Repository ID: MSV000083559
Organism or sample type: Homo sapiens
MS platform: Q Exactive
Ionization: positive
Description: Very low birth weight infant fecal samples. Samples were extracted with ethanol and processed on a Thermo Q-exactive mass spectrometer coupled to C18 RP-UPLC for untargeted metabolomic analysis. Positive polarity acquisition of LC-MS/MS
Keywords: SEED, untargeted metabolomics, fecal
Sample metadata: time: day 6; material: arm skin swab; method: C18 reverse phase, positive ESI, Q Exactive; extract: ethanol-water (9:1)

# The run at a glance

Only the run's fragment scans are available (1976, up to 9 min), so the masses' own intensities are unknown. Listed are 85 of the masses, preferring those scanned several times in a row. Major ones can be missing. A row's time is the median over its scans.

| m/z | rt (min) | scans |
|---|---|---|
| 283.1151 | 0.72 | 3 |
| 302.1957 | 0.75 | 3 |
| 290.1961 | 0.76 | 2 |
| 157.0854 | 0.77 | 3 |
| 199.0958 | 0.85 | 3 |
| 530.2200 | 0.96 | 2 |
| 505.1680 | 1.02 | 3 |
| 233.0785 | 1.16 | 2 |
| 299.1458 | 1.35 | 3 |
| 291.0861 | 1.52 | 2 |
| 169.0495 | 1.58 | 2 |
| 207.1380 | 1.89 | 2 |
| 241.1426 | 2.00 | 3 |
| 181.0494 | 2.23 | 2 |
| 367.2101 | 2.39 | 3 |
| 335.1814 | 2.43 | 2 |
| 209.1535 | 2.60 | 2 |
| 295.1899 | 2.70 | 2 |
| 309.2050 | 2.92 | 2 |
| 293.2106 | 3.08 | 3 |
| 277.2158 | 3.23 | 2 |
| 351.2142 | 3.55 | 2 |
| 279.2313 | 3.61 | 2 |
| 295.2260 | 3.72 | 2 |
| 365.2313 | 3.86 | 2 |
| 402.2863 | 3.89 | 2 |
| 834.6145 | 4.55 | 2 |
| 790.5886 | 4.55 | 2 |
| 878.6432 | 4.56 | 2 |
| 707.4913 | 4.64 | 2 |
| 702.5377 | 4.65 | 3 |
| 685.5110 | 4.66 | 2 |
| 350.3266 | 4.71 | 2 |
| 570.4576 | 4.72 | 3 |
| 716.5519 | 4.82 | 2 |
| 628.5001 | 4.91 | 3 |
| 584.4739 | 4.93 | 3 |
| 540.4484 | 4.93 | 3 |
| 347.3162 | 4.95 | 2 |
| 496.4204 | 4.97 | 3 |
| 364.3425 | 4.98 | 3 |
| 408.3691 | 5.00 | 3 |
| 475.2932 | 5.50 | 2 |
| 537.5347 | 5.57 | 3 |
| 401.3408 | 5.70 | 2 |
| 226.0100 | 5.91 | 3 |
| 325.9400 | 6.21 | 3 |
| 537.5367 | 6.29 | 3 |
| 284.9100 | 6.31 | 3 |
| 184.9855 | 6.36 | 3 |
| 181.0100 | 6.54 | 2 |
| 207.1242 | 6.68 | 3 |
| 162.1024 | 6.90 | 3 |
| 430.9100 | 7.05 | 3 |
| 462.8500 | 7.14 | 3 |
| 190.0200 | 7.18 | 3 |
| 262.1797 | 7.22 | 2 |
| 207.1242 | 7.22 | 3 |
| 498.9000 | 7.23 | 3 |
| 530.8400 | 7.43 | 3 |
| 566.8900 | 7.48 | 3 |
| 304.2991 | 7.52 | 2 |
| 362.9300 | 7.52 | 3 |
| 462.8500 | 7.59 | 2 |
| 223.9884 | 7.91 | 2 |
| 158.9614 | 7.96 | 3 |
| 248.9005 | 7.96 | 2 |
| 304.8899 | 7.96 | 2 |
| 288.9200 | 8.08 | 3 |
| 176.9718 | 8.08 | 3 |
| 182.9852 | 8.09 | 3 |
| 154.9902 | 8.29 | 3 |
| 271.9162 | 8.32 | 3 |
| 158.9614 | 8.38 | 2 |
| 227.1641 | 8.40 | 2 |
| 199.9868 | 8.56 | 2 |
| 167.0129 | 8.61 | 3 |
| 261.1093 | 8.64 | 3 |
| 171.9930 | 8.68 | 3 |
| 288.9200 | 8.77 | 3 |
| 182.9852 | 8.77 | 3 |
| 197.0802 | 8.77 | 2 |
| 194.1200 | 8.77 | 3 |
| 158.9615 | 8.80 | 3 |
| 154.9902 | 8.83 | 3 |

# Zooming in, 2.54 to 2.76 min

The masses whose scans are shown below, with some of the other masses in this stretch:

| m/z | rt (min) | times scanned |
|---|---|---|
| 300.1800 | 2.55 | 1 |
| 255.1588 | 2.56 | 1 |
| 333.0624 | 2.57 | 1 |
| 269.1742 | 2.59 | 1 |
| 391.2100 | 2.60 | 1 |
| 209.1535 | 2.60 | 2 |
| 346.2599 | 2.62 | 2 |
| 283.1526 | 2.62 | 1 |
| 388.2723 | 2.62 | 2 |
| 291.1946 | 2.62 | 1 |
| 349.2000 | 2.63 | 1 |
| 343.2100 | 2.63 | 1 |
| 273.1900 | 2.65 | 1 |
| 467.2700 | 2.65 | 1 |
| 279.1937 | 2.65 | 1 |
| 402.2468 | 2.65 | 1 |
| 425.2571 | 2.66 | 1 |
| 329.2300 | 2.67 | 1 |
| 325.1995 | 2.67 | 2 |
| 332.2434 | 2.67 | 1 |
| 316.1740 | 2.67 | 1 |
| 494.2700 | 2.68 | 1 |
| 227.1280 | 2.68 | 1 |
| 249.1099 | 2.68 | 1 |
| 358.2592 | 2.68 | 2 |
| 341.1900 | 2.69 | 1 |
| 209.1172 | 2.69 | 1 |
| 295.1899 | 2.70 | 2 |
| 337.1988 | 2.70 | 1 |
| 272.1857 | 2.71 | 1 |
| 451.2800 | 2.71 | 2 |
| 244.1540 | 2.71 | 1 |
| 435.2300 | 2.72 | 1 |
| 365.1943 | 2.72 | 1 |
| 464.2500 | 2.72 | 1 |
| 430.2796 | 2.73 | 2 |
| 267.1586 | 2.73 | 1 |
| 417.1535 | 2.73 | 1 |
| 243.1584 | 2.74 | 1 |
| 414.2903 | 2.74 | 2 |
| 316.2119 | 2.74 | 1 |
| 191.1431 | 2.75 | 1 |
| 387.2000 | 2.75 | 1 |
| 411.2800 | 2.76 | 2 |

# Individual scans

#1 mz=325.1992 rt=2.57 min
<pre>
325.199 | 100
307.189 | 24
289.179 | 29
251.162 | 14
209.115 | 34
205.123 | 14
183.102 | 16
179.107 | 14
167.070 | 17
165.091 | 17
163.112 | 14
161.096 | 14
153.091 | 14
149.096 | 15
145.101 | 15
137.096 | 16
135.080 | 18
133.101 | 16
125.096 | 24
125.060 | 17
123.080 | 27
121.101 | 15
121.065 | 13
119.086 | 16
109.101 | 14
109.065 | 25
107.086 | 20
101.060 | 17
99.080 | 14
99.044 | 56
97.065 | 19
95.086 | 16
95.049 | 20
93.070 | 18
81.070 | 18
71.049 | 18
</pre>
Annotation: Ion formula probably C18H29O5+. Confidence 0.88.
Annotated peaks: m/z 71.049 C4H7O+; m/z 81.070 C6H9+; m/z 93.070 C7H9+; m/z 95.049 C6H7O+; m/z 95.086 C7H11+; m/z 97.065 C6H9O+; m/z 99.044 C5H7O2+; m/z 99.080 C6H11O+; m/z 101.060 C5H9O2+; m/z 107.086 C8H11+; m/z 109.065 C7H9O+; m/z 109.101 C8H13+; m/z 119.086 C9H11+; m/z 121.065 C8H9O+; m/z 121.101 C9H13+; m/z 125.060 C7H9O2+; m/z 125.096 C8H13O+; m/z 133.101 C10H13+ (loss of C8H16O5); m/z 135.080 C9H11O+ (loss of C9H18O4); m/z 137.096 C9H13O+ (loss of C9H16O4); m/z 145.101 C11H13+ (loss of C7H16O5); m/z 149.096 C10H13O+ (loss of C8H16O4); m/z 153.091 C9H13O2+ (loss of C9H16O3); m/z 161.096 C11H13O+ (loss of C7H16O4); m/z 163.112 C11H15O+ (loss of C7H14O4); m/z 165.091 C10H13O2+ (loss of C8H16O3); m/z 167.070 C9H11O3+ (loss of C9H18O2); m/z 179.107 C11H15O2+ (loss of C7H14O3); m/z 183.102 C10H15O3+ (loss of C8H14O2); m/z 205.123 C13H17O2+ (loss of C5H12O3); m/z 289.179 C18H25O3+ (loss of 2 H2O); m/z 307.189 C18H27O4+ (loss of H2O); m/z 325.199 C18H29O5+ precursor

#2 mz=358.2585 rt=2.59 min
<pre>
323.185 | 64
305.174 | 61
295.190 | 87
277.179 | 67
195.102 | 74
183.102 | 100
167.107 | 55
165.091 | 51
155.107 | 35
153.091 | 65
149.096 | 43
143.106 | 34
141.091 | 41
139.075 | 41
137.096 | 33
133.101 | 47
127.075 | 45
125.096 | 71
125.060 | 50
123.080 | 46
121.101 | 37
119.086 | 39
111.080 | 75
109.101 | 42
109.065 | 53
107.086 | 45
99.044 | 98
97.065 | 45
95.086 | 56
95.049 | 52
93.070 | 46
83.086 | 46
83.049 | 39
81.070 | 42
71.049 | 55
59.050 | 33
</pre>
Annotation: C19H36NO5+; most likely C19H32O5 as [M+NH4]+. No structure assigned. Confidence 0.77.
Annotated peaks: m/z 59.050 C3H7O+; m/z 71.049 C4H7O+; m/z 81.070 C6H9+; m/z 83.049 C5H7O+; m/z 83.086 C6H11+; m/z 93.070 C7H9+; m/z 95.049 C6H7O+; m/z 95.086 C7H11+; m/z 97.065 C6H9O+; m/z 99.044 C5H7O2+; m/z 107.086 C8H11+; m/z 109.065 C7H9O+; m/z 109.101 C8H13+; m/z 111.080 C7H11O+; m/z 119.086 C9H11+; m/z 121.101 C9H13+; m/z 125.060 C7H9O2+; m/z 125.096 C8H13O+; m/z 127.075 C7H11O2+; m/z 133.101 C10H13+; m/z 137.096 C9H13O+; m/z 139.075 C8H11O2+; m/z 141.091 C8H13O2+; m/z 143.106 C8H15O2+; m/z 149.096 C10H13O+; m/z 153.091 C9H13O2+; m/z 155.107 C9H15O2+; m/z 165.091 C10H13O2+; m/z 167.107 C10H15O2+ (loss of C9H21NO3); m/z 183.102 C10H15O3+ (loss of C9H21NO2); m/z 195.102 C11H15O3+; m/z 277.179 C17H25O3+; m/z 295.190 C17H27O4+

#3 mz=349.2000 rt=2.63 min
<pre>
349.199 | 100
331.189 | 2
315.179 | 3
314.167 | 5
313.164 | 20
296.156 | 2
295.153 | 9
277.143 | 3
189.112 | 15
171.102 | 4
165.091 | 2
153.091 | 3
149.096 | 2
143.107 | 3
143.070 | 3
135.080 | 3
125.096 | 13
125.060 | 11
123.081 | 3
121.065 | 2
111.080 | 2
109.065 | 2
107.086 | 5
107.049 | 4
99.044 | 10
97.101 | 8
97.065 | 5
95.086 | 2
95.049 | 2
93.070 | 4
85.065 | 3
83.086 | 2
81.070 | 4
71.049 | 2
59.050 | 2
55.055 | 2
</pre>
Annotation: Ion formula probably C20H29O5+. A better scan would help confirm this. Confidence 0.88.
Annotated peaks: m/z 55.055 C4H7+; m/z 59.050 C3H7O+; m/z 71.049 C4H7O+; m/z 81.070 C6H9+; m/z 83.086 C6H11+; m/z 85.065 C5H9O+; m/z 93.070 C7H9+; m/z 95.049 C6H7O+; m/z 95.086 C7H11+; m/z 97.065 C6H9O+; m/z 97.101 C7H13+; m/z 99.044 C5H7O2+; m/z 107.049 C7H7O+; m/z 107.086 C8H11+; m/z 109.065 C7H9O+; m/z 111.080 C7H11O+; m/z 121.065 C8H9O+; m/z 125.060 C7H9O2+; m/z 125.096 C8H13O+; m/z 135.080 C9H11O+; m/z 143.070 C7H11O3+; m/z 143.107 C8H15O2+; m/z 149.096 C10H13O+; m/z 153.091 C9H13O2+ (loss of C11H16O3); m/z 165.091 C10H13O2+ (loss of C10H16O3); m/z 171.102 C9H15O3+ (loss of C11H14O2); m/z 189.112 C9H17O4+ (loss of C11H12O); m/z 277.143 C16H21O4+ (loss of C4H8O); m/z 295.153 C16H23O5+ (loss of C4H6); m/z 331.189 C20H27O4+ (loss of H2O); m/z 349.199 C20H29O5+ precursor

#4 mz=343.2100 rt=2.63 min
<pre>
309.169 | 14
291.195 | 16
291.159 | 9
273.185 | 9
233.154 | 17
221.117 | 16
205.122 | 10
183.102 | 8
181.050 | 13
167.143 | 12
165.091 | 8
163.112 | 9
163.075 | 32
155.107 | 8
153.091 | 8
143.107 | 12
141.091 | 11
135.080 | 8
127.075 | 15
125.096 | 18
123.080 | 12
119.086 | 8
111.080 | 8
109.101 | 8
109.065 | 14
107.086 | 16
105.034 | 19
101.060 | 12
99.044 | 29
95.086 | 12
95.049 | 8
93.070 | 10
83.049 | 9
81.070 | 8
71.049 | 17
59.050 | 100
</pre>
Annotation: Ion formula probably C18H31O6+. Confidence 0.78.
Annotated peaks: m/z 59.050 C3H7O+; m/z 71.049 C4H7O+; m/z 81.070 C6H9+; m/z 83.049 C5H7O+; m/z 93.070 C7H9+; m/z 95.049 C6H7O+; m/z 95.086 C7H11+; m/z 99.044 C5H7O2+; m/z 101.060 C5H9O2+; m/z 105.034 C7H5O+; m/z 107.086 C8H11+; m/z 109.065 C7H9O+; m/z 109.101 C8H13+; m/z 111.080 C7H11O+; m/z 119.086 C9H11+; m/z 125.096 C8H13O+; m/z 127.075 C7H11O2+; m/z 135.080 C9H11O+; m/z 141.091 C8H13O2+; m/z 143.107 C8H15O2+; m/z 153.091 C9H13O2+ (loss of C9H18O4); m/z 155.107 C9H15O2+ (loss of C9H16O4); m/z 163.075 C10H11O2+; m/z 163.112 C11H15O+ (loss of C7H16O5); m/z 165.091 C10H13O2+ (loss of C8H18O4); m/z 167.143 C11H19O+ (loss of C7H12O5); m/z 181.050 C9H9O4+; m/z 183.102 C10H15O3+ (loss of C8H16O3); m/z 233.154 C15H21O2+; m/z 291.159 C17H23O4+; m/z 309.169 C17H25O5+

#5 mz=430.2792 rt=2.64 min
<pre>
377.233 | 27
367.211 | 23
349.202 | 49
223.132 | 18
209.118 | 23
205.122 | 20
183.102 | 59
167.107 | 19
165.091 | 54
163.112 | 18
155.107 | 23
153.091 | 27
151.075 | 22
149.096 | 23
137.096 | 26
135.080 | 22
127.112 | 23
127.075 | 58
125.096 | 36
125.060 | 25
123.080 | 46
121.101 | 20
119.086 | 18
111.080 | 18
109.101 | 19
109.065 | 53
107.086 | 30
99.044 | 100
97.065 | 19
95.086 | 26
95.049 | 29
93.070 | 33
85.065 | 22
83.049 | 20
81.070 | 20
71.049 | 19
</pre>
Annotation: C22H40NO7+; most likely C22H36O7 as [M+NH4]+. No structure assigned. A better scan would help confirm this. Confidence 0.87.
Annotated peaks: m/z 71.049 C4H7O+; m/z 81.070 C6H9+; m/z 83.049 C5H7O+; m/z 85.065 C5H9O+; m/z 93.070 C7H9+; m/z 95.049 C6H7O+; m/z 95.086 C7H11+; m/z 97.065 C6H9O+; m/z 99.044 C5H7O2+; m/z 107.086 C8H11+; m/z 109.065 C7H9O+; m/z 109.101 C8H13+; m/z 111.080 C7H11O+; m/z 119.086 C9H11+; m/z 121.101 C9H13+; m/z 125.060 C7H9O2+; m/z 125.096 C8H13O+; m/z 127.075 C7H11O2+; m/z 127.112 C8H15O+; m/z 135.080 C9H11O+; m/z 137.096 C9H13O+; m/z 149.096 C10H13O+; m/z 151.075 C9H11O2+; m/z 153.091 C9H13O2+; m/z 155.107 C9H15O2+; m/z 163.112 C11H15O+; m/z 165.091 C10H13O2+; m/z 167.107 C10H15O2+; m/z 183.102 C10H15O3+; m/z 205.122 C13H17O2+; m/z 209.118 C12H17O3+; m/z 223.132 C13H19O3+; m/z 349.202 C20H29O5+; m/z 367.211 C20H31O6+; m/z 377.233 C22H33O5+ (loss of 2 H2O + NH3)

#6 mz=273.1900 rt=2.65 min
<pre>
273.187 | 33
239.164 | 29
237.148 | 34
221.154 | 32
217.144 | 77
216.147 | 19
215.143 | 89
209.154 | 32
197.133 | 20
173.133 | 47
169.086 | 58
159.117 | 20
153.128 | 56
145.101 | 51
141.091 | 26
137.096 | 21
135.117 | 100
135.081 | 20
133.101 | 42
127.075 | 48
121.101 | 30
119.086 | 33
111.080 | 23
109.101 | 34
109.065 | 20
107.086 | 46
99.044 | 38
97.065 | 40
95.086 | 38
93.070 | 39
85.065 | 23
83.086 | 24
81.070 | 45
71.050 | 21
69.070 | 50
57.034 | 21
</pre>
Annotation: Ion formula probably C14H26NO4+. What was isolated is the M+1 isotope of that ion. Confidence 0.66.

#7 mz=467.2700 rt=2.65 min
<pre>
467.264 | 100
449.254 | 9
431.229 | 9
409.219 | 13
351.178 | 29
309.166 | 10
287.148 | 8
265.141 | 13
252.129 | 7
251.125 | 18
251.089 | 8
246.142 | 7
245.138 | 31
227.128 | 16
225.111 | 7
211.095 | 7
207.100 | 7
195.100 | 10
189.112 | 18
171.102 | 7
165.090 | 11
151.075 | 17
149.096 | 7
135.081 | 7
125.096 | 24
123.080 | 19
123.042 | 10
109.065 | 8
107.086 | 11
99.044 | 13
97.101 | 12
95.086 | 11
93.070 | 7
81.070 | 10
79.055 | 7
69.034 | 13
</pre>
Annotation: Small ions: 135.081 C9H11O+, 107.086 C8H11+, 97.101 C7H13+, 95.086 C7H11+, 93.070 C7H9+, 81.070 C6H9+, 79.055 C6H7+.

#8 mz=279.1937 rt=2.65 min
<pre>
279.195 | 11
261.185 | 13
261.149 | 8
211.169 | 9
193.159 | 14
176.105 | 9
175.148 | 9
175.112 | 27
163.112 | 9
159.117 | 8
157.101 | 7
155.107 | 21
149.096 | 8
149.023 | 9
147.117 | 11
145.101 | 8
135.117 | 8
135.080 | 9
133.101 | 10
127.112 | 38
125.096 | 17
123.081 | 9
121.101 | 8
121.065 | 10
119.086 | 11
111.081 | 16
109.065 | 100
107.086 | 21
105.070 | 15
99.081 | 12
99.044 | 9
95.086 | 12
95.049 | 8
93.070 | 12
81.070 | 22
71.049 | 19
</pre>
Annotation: Ion formula probably C17H27O3+. Confidence 0.80.
Annotated peaks: m/z 71.049 C4H7O+; m/z 81.070 C6H9+ (loss of C11H18O3); m/z 93.070 C7H9+ (loss of C10H18O3); m/z 95.049 C6H7O+ (loss of C11H20O2); m/z 95.086 C7H11+ (loss of C10H16O3); m/z 99.044 C5H7O2+ (loss of C12H20O); m/z 99.081 C6H11O+ (loss of C11H16O2); m/z 105.070 C8H9+ (loss of C9H18O3); m/z 107.086 C8H11+ (loss of C9H16O3); m/z 109.065 C7H9O+ (loss of C10H18O2); m/z 111.081 C7H11O+ (loss of C10H16O2); m/z 119.086 C9H11+ (loss of C8H16O3); m/z 121.065 C8H9O+ (loss of C9H18O2); m/z 121.101 C9H13+ (loss of C8H14O3); m/z 125.096 C8H13O+ (loss of C9H14O2); m/z 127.112 C8H15O+ (loss of C9H12O2); m/z 133.101 C10H13+ (loss of C7H14O3); m/z 135.080 C9H11O+ (loss of C8H16O2); m/z 135.117 C10H15+ (loss of C7H12O3); m/z 145.101 C11H13+ (loss of C6H14O3); m/z 147.117 C11H15+ (loss of C6H12O3); m/z 149.096 C10H13O+ (loss of C7H14O2); m/z 155.107 C9H15O2+ (loss of C8H12O); m/z 159.117 C12H15+ (loss of C5H12O3); m/z 163.112 C11H15O+ (loss of C6H12O2); m/z 175.112 C12H15O+ (loss of C5H12O2); m/z 175.148 C13H19+ (loss of C4H8O3); m/z 193.159 C13H21O+ (loss of C4H6O2); m/z 211.169 C13H23O2+ (loss of C4H4O); m/z 261.185 C17H25O2+ (loss of H2O); m/z 279.195 C17H27O3+ precursor

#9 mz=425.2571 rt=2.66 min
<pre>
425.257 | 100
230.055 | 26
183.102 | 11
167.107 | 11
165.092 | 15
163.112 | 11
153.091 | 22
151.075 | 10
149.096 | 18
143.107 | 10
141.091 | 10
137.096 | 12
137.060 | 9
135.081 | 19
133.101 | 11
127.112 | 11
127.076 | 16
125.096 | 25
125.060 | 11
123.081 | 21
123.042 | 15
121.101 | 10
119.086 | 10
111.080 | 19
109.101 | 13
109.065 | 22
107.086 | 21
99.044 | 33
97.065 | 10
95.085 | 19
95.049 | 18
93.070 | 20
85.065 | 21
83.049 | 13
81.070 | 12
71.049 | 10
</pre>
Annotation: Small ions: 133.101 C10H13+, 121.101 C9H13+, 119.086 C9H11+, 109.101 C8H13+, 107.086 C8H11+, 95.085 C7H11+, 93.070 C7H9+, 81.070 C6H9+.

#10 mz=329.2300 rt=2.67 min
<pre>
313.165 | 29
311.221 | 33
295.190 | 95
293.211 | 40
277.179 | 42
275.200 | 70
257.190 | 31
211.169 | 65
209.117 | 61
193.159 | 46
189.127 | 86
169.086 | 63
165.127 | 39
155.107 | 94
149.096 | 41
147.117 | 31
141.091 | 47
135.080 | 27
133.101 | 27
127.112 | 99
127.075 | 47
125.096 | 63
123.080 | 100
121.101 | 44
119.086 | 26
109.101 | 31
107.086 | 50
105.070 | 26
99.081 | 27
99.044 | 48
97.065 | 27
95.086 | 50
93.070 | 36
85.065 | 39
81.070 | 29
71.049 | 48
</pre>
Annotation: C18H33O5+; most likely C18H32O5 as [M+H]+. No structure assigned. Confidence 0.84.
Annotated peaks: m/z 71.049 C4H7O+; m/z 81.070 C6H9+; m/z 85.065 C5H9O+; m/z 93.070 C7H9+; m/z 95.086 C7H11+; m/z 97.065 C6H9O+; m/z 99.044 C5H7O2+; m/z 99.081 C6H11O+; m/z 105.070 C8H9+; m/z 107.086 C8H11+; m/z 109.101 C8H13+; m/z 119.086 C9H11+; m/z 121.101 C9H13+; m/z 125.096 C8H13O+; m/z 127.075 C7H11O2+; m/z 127.112 C8H15O+; m/z 133.101 C10H13+; m/z 135.080 C9H11O+; m/z 141.091 C8H13O2+ (loss of C10H20O3); m/z 147.117 C11H15+; m/z 149.096 C10H13O+; m/z 155.107 C9H15O2+ (loss of C9H18O3); m/z 165.127 C11H17O+ (loss of C7H16O4); m/z 169.086 C9H13O3+ (loss of C9H20O2); m/z 193.159 C13H21O+ (loss of C5H12O4); m/z 211.169 C13H23O2+ (loss of C5H10O3); m/z 257.190 C18H25O+; m/z 275.200 C18H27O2+ (loss of 3 H2O); m/z 277.179 C17H25O3+; m/z 293.211 C18H29O3+ (loss of 2 H2O); m/z 295.190 C17H27O4+; m/z 311.221 C18H31O4+ (loss of H2O)

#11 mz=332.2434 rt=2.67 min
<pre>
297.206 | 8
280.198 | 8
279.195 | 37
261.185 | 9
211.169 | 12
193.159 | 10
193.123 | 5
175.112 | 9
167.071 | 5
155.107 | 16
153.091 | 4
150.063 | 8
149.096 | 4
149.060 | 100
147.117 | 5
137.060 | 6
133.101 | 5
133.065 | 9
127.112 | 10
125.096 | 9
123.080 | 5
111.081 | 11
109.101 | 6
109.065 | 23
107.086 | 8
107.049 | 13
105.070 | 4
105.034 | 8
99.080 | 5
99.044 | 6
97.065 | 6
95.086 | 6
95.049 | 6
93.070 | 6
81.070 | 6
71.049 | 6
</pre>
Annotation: C17H34NO5+; most likely C17H30O5 as [M+NH4]+. No structure assigned. Confidence 0.79.
Annotated peaks: m/z 71.049 C4H7O+; m/z 81.070 C6H9+; m/z 93.070 C7H9+; m/z 95.049 C6H7O+; m/z 95.086 C7H11+; m/z 97.065 C6H9O+; m/z 99.044 C5H7O2+; m/z 99.080 C6H11O+; m/z 105.034 C7H5O+; m/z 105.070 C8H9+; m/z 107.049 C7H7O+; m/z 107.086 C8H11+; m/z 109.065 C7H9O+; m/z 109.101 C8H13+; m/z 111.081 C7H11O+; m/z 125.096 C8H13O+; m/z 127.112 C8H15O+; m/z 133.065 C9H9O+; m/z 133.101 C10H13+; m/z 137.060 C8H9O2+; m/z 147.117 C11H15+; m/z 149.060 C9H9O2+; m/z 149.096 C10H13O+; m/z 153.091 C9H13O2+; m/z 155.107 C9H15O2+ (loss of C8H19NO3); m/z 167.071 C9H11O3+; m/z 175.112 C12H15O+; m/z 211.169 C13H23O2+ (loss of C4H11NO3); m/z 261.185 C17H25O2+; m/z 279.195 C17H27O3+ (loss of 2 H2O + NH3); m/z 297.206 C17H29O4+ (loss of H2O + NH3)

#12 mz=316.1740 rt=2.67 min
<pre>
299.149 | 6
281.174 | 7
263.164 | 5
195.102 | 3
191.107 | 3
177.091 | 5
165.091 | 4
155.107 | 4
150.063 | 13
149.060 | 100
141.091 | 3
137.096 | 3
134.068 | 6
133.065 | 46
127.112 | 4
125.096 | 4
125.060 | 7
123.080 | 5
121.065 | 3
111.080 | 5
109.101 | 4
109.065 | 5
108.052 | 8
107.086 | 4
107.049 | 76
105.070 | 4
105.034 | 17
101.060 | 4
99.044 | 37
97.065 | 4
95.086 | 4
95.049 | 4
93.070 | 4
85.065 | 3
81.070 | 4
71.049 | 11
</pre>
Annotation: Ion formula probably C15H26NO6+. Confidence 0.59.
Annotated peaks: m/z 71.049 C4H7O+; m/z 81.070 C6H9+; m/z 95.086 C7H11+; m/z 97.065 C6H9O+; m/z 99.044 C5H7O2+; m/z 105.034 C7H5O+; m/z 107.049 C7H7O+; m/z 109.065 C7H9O+; m/z 111.080 C7H11O+; m/z 125.060 C7H9O2+ (loss of C8H17NO4); m/z 125.096 C8H13O+ (loss of C7H13NO5); m/z 127.112 C8H15O+ (loss of C7H11NO5); m/z 133.065 C9H9O+; m/z 149.060 C9H9O2+; m/z 155.107 C9H15O2+ (loss of C6H11NO4); m/z 165.091 C10H13O2+ (loss of C5H13NO4); m/z 299.149 C15H23O6+ (loss of NH3)

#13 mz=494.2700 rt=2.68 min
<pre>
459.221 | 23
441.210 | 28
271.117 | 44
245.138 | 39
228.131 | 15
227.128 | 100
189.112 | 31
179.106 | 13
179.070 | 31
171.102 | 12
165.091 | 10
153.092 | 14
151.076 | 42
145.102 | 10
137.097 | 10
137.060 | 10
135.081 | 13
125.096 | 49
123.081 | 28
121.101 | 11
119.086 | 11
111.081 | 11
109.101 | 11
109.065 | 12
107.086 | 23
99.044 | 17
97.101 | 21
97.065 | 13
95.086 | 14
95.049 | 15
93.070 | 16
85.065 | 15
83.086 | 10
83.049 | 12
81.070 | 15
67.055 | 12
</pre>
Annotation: Small ions: 171.102 C9H15O3+, 145.102 C11H13+, 137.097 C9H13O+, 135.081 C9H11O+, 121.101 C9H13+, 119.086 C9H11+, 109.101 C8H13+, 107.086 C8H11+, 97.101 C7H13+, 95.086 C7H11+, 93.070 C7H9+, 83.086 C6H11+, 81.070 C6H9+, 67.055 C5H7+.

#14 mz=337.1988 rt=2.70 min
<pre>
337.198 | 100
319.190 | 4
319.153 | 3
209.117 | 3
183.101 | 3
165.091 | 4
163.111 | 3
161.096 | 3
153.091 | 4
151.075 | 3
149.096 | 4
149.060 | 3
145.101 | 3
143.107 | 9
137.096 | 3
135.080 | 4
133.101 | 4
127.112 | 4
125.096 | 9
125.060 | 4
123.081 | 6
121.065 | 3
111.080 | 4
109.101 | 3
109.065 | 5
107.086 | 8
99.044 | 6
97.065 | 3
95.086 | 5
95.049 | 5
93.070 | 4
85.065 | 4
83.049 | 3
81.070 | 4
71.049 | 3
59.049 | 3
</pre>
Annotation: Appears at about the same time as scan 11, and together they fit one molecule, C17H30O5, as [M+NH4]+ there and [M+Na]+ here. From this scan alone: Tentative formulas, best first: C19H29O5+, score 0.79. Under C19H29O5+: fragment formulas: 319.190 C19H27O4+, 209.117 C12H17O3+, 183.101 C10H15O3+, 165.091 C10H13O2+, 163.111 C11H15O+, 161.096 C11H13O+, 153.091 C9H13O2+, 151.075 C9H11O2+, 149.096 C10H13O+, 149.060 C9H9O2+, 145.101 C11H13+, 143.107 C8H15O2+, 137.096 C9H13O+, 135.080 C9H11O+, 133.101 C10H13+, 127.112 C8H15O+, 125.096 C8H13O+, 125.060 C7H9O2+, 121.065 C8H9O+, 111.080 C7H11O+, 109.101 C8H13+, 109.065 C7H9O+, 107.086 C8H11+, 99.044 C5H7O2+, 97.065 C6H9O+, 95.086 C7H11+, 95.049 C6H7O+, 93.070 C7H9+, 85.065 C5H9O+, 83.049 C5H7O+, 81.070 C6H9+, 71.049 C4H7O+, 59.049 C3H7O+. Losses from the precursor: H2O to 319.190.

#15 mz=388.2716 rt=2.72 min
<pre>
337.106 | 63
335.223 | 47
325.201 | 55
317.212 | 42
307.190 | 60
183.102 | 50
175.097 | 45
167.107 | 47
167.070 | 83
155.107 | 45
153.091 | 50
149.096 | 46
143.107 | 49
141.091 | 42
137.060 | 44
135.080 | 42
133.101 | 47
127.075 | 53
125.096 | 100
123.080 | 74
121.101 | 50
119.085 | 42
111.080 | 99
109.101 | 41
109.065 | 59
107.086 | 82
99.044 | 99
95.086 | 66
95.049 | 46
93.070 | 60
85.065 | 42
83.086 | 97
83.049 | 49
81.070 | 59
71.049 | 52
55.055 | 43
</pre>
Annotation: Ion formula probably C20H38NO6+. This ion alone may not settle the call. Confidence 0.68.
Annotated peaks: m/z 55.055 C4H7+; m/z 71.049 C4H7O+; m/z 81.070 C6H9+; m/z 83.049 C5H7O+; m/z 83.086 C6H11+; m/z 85.065 C5H9O+; m/z 93.070 C7H9+; m/z 95.049 C6H7O+; m/z 95.086 C7H11+; m/z 99.044 C5H7O2+; m/z 107.086 C8H11+; m/z 109.065 C7H9O+; m/z 109.101 C8H13+; m/z 111.080 C7H11O+; m/z 119.085 C9H11+; m/z 121.101 C9H13+; m/z 125.096 C8H13O+; m/z 127.075 C7H11O2+; m/z 133.101 C10H13+; m/z 135.080 C9H11O+; m/z 137.060 C8H9O2+; m/z 141.091 C8H13O2+; m/z 143.107 C8H15O2+; m/z 149.096 C10H13O+; m/z 153.091 C9H13O2+; m/z 155.107 C9H15O2+; m/z 167.070 C9H11O3+; m/z 167.107 C10H15O2+; m/z 175.097 C8H15O4+; m/z 183.102 C10H15O3+; m/z 307.190 C18H27O4+; m/z 317.212 C20H29O3+; m/z 325.201 C18H29O5+; m/z 335.223 C20H31O4+ (loss of 2 H2O + NH3)

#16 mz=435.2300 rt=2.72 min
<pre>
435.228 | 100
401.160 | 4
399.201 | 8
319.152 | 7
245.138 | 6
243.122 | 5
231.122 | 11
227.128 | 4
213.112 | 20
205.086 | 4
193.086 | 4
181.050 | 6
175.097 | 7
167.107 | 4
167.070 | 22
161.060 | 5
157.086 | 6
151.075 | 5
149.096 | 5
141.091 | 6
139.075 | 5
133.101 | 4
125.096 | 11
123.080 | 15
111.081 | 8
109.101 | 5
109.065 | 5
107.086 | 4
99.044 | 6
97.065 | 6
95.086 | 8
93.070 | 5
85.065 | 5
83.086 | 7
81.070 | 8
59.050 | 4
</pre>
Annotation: Ion formula probably C26H36KO3+. This ion alone may not settle the call. Confidence 0.79.
Annotated peaks: m/z 59.050 C3H7O+; m/z 81.070 C6H9+; m/z 83.086 C6H11+; m/z 85.065 C5H9O+; m/z 93.070 C7H9+; m/z 95.086 C7H11+; m/z 97.065 C6H9O+; m/z 99.044 C5H7O2+; m/z 107.086 C8H11+; m/z 109.065 C7H9O+; m/z 109.101 C8H13+; m/z 111.081 C7H11O+; m/z 125.096 C8H13O+; m/z 133.101 C10H13+; m/z 139.075 C8H11O2+; m/z 141.091 C8H13O2+; m/z 149.096 C10H13O+; m/z 151.075 C9H11O2+; m/z 157.086 C8H13O3+; m/z 161.060 C10H9O2+; m/z 167.070 C9H11O3+; m/z 167.107 C10H15O2+; m/z 193.086 C11H13O3+; m/z 205.086 C12H13O3+; m/z 435.228 C26H36KO3+ precursor

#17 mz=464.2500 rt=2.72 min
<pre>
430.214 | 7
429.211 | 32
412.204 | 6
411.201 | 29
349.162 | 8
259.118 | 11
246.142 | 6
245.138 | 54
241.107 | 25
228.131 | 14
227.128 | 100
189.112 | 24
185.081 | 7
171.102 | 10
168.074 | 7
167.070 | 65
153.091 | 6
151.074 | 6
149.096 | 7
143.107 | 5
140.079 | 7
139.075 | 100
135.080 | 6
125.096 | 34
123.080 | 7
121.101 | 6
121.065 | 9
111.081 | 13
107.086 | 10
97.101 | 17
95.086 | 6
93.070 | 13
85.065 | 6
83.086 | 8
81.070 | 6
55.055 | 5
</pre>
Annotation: Ion formula probably C21H38NO10+.
Annotated peaks: m/z 55.055 C4H7+; m/z 81.070 C6H9+; m/z 83.086 C6H11+; m/z 85.065 C5H9O+; m/z 93.070 C7H9+; m/z 95.086 C7H11+; m/z 97.101 C7H13+; m/z 107.086 C8H11+; m/z 111.081 C7H11O+; m/z 121.065 C8H9O+; m/z 121.101 C9H13+; m/z 125.096 C8H13O+; m/z 135.080 C9H11O+; m/z 139.075 C8H11O2+; m/z 143.107 C8H15O2+; m/z 149.096 C10H13O+; m/z 153.091 C9H13O2+; m/z 167.070 C9H11O3+; m/z 171.102 C9H15O3+; m/z 185.081 C9H13O4+; m/z 189.112 C9H17O4+; m/z 227.128 C12H19O4+; m/z 241.107 C12H17O5+; m/z 245.138 C12H21O5+; m/z 259.118 C12H19O6+; m/z 349.162 C19H25O6+; m/z 411.201 C21H31O8+ (loss of 2 H2O + NH3); m/z 429.211 C21H33O9+ (loss of H2O + NH3)

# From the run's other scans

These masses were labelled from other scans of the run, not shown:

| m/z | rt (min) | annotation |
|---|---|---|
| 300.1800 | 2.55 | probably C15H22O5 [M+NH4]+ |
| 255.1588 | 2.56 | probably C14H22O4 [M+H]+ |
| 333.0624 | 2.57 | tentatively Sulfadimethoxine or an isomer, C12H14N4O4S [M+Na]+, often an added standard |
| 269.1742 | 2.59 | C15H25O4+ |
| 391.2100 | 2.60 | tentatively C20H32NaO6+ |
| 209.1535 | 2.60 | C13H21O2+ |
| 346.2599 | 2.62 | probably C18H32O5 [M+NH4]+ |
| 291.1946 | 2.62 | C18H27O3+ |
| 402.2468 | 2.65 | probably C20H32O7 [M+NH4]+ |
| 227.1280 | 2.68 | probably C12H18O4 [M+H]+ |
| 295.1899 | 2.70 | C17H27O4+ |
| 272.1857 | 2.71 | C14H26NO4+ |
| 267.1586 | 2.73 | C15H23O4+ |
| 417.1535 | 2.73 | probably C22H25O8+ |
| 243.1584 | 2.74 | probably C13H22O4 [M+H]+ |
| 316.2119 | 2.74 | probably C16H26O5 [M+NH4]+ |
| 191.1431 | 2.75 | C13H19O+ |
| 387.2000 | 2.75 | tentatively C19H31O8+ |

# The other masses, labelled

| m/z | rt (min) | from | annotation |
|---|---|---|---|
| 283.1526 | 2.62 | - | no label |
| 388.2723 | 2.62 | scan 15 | tentatively C20H38NO6+ |
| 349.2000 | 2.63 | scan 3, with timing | probably [M+H-2H2O]+ of the molecule that gives 402.2468 (C20H32O7) |
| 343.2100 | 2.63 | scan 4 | tentatively C18H31O6+ |
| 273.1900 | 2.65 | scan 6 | perhaps an isotope peak of C14H26NO4+ |
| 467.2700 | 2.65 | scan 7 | no label |
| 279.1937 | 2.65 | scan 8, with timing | probably [M+H-2H2O]+ of the molecule that gives 332.2434 (C17H30O5) |
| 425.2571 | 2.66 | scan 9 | no label |
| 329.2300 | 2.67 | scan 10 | probably C18H32O5 [M+H]+ |
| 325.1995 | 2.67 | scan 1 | tentatively C18H29O5+ |
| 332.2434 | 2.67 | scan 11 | probably C17H30O5 [M+NH4]+ |
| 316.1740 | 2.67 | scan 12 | tentatively C15H26NO6+ |
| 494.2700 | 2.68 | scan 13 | no label |
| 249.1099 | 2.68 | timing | probably [M+Na]+ of the molecule that gives 227.1280 (C12H18O4) |
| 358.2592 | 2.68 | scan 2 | probably C19H32O5 [M+NH4]+ |
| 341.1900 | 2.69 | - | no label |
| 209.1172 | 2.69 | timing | probably [M+H-H2O]+ of the molecule that gives 227.1280 (C12H18O4) |
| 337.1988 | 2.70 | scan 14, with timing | probably [M+Na]+ of the molecule that gives 332.2434 (C17H30O5) |
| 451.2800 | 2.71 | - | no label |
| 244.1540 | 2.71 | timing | probably [M+NH4]+ of the molecule that gives 227.1280 (C12H18O4) |
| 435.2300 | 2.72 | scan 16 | tentatively C26H36KO3+ |
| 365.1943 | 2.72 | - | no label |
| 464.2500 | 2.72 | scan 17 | tentatively C21H38NO10+ |
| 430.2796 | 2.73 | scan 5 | probably C22H36O7 [M+NH4]+ |
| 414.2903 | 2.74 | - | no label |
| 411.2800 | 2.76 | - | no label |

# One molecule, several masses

- At 2.65 min, 2 masses probably come from one molecule, C20H32O7: 402.2468 [M+NH4]+ and 349.2000 [M+H-2H2O]+.
- At 2.67 min, 3 masses probably come from one molecule, C17H30O5: 332.2434 [M+NH4]+, 337.1988 [M+Na]+ and 279.1937 [M+H-2H2O]+.
- At 2.68 min, 4 masses probably come from one molecule, C12H18O4: 227.1280 [M+H]+, 249.1099 [M+Na]+, 244.1540 [M+NH4]+ and 209.1172 [M+H-H2O]+.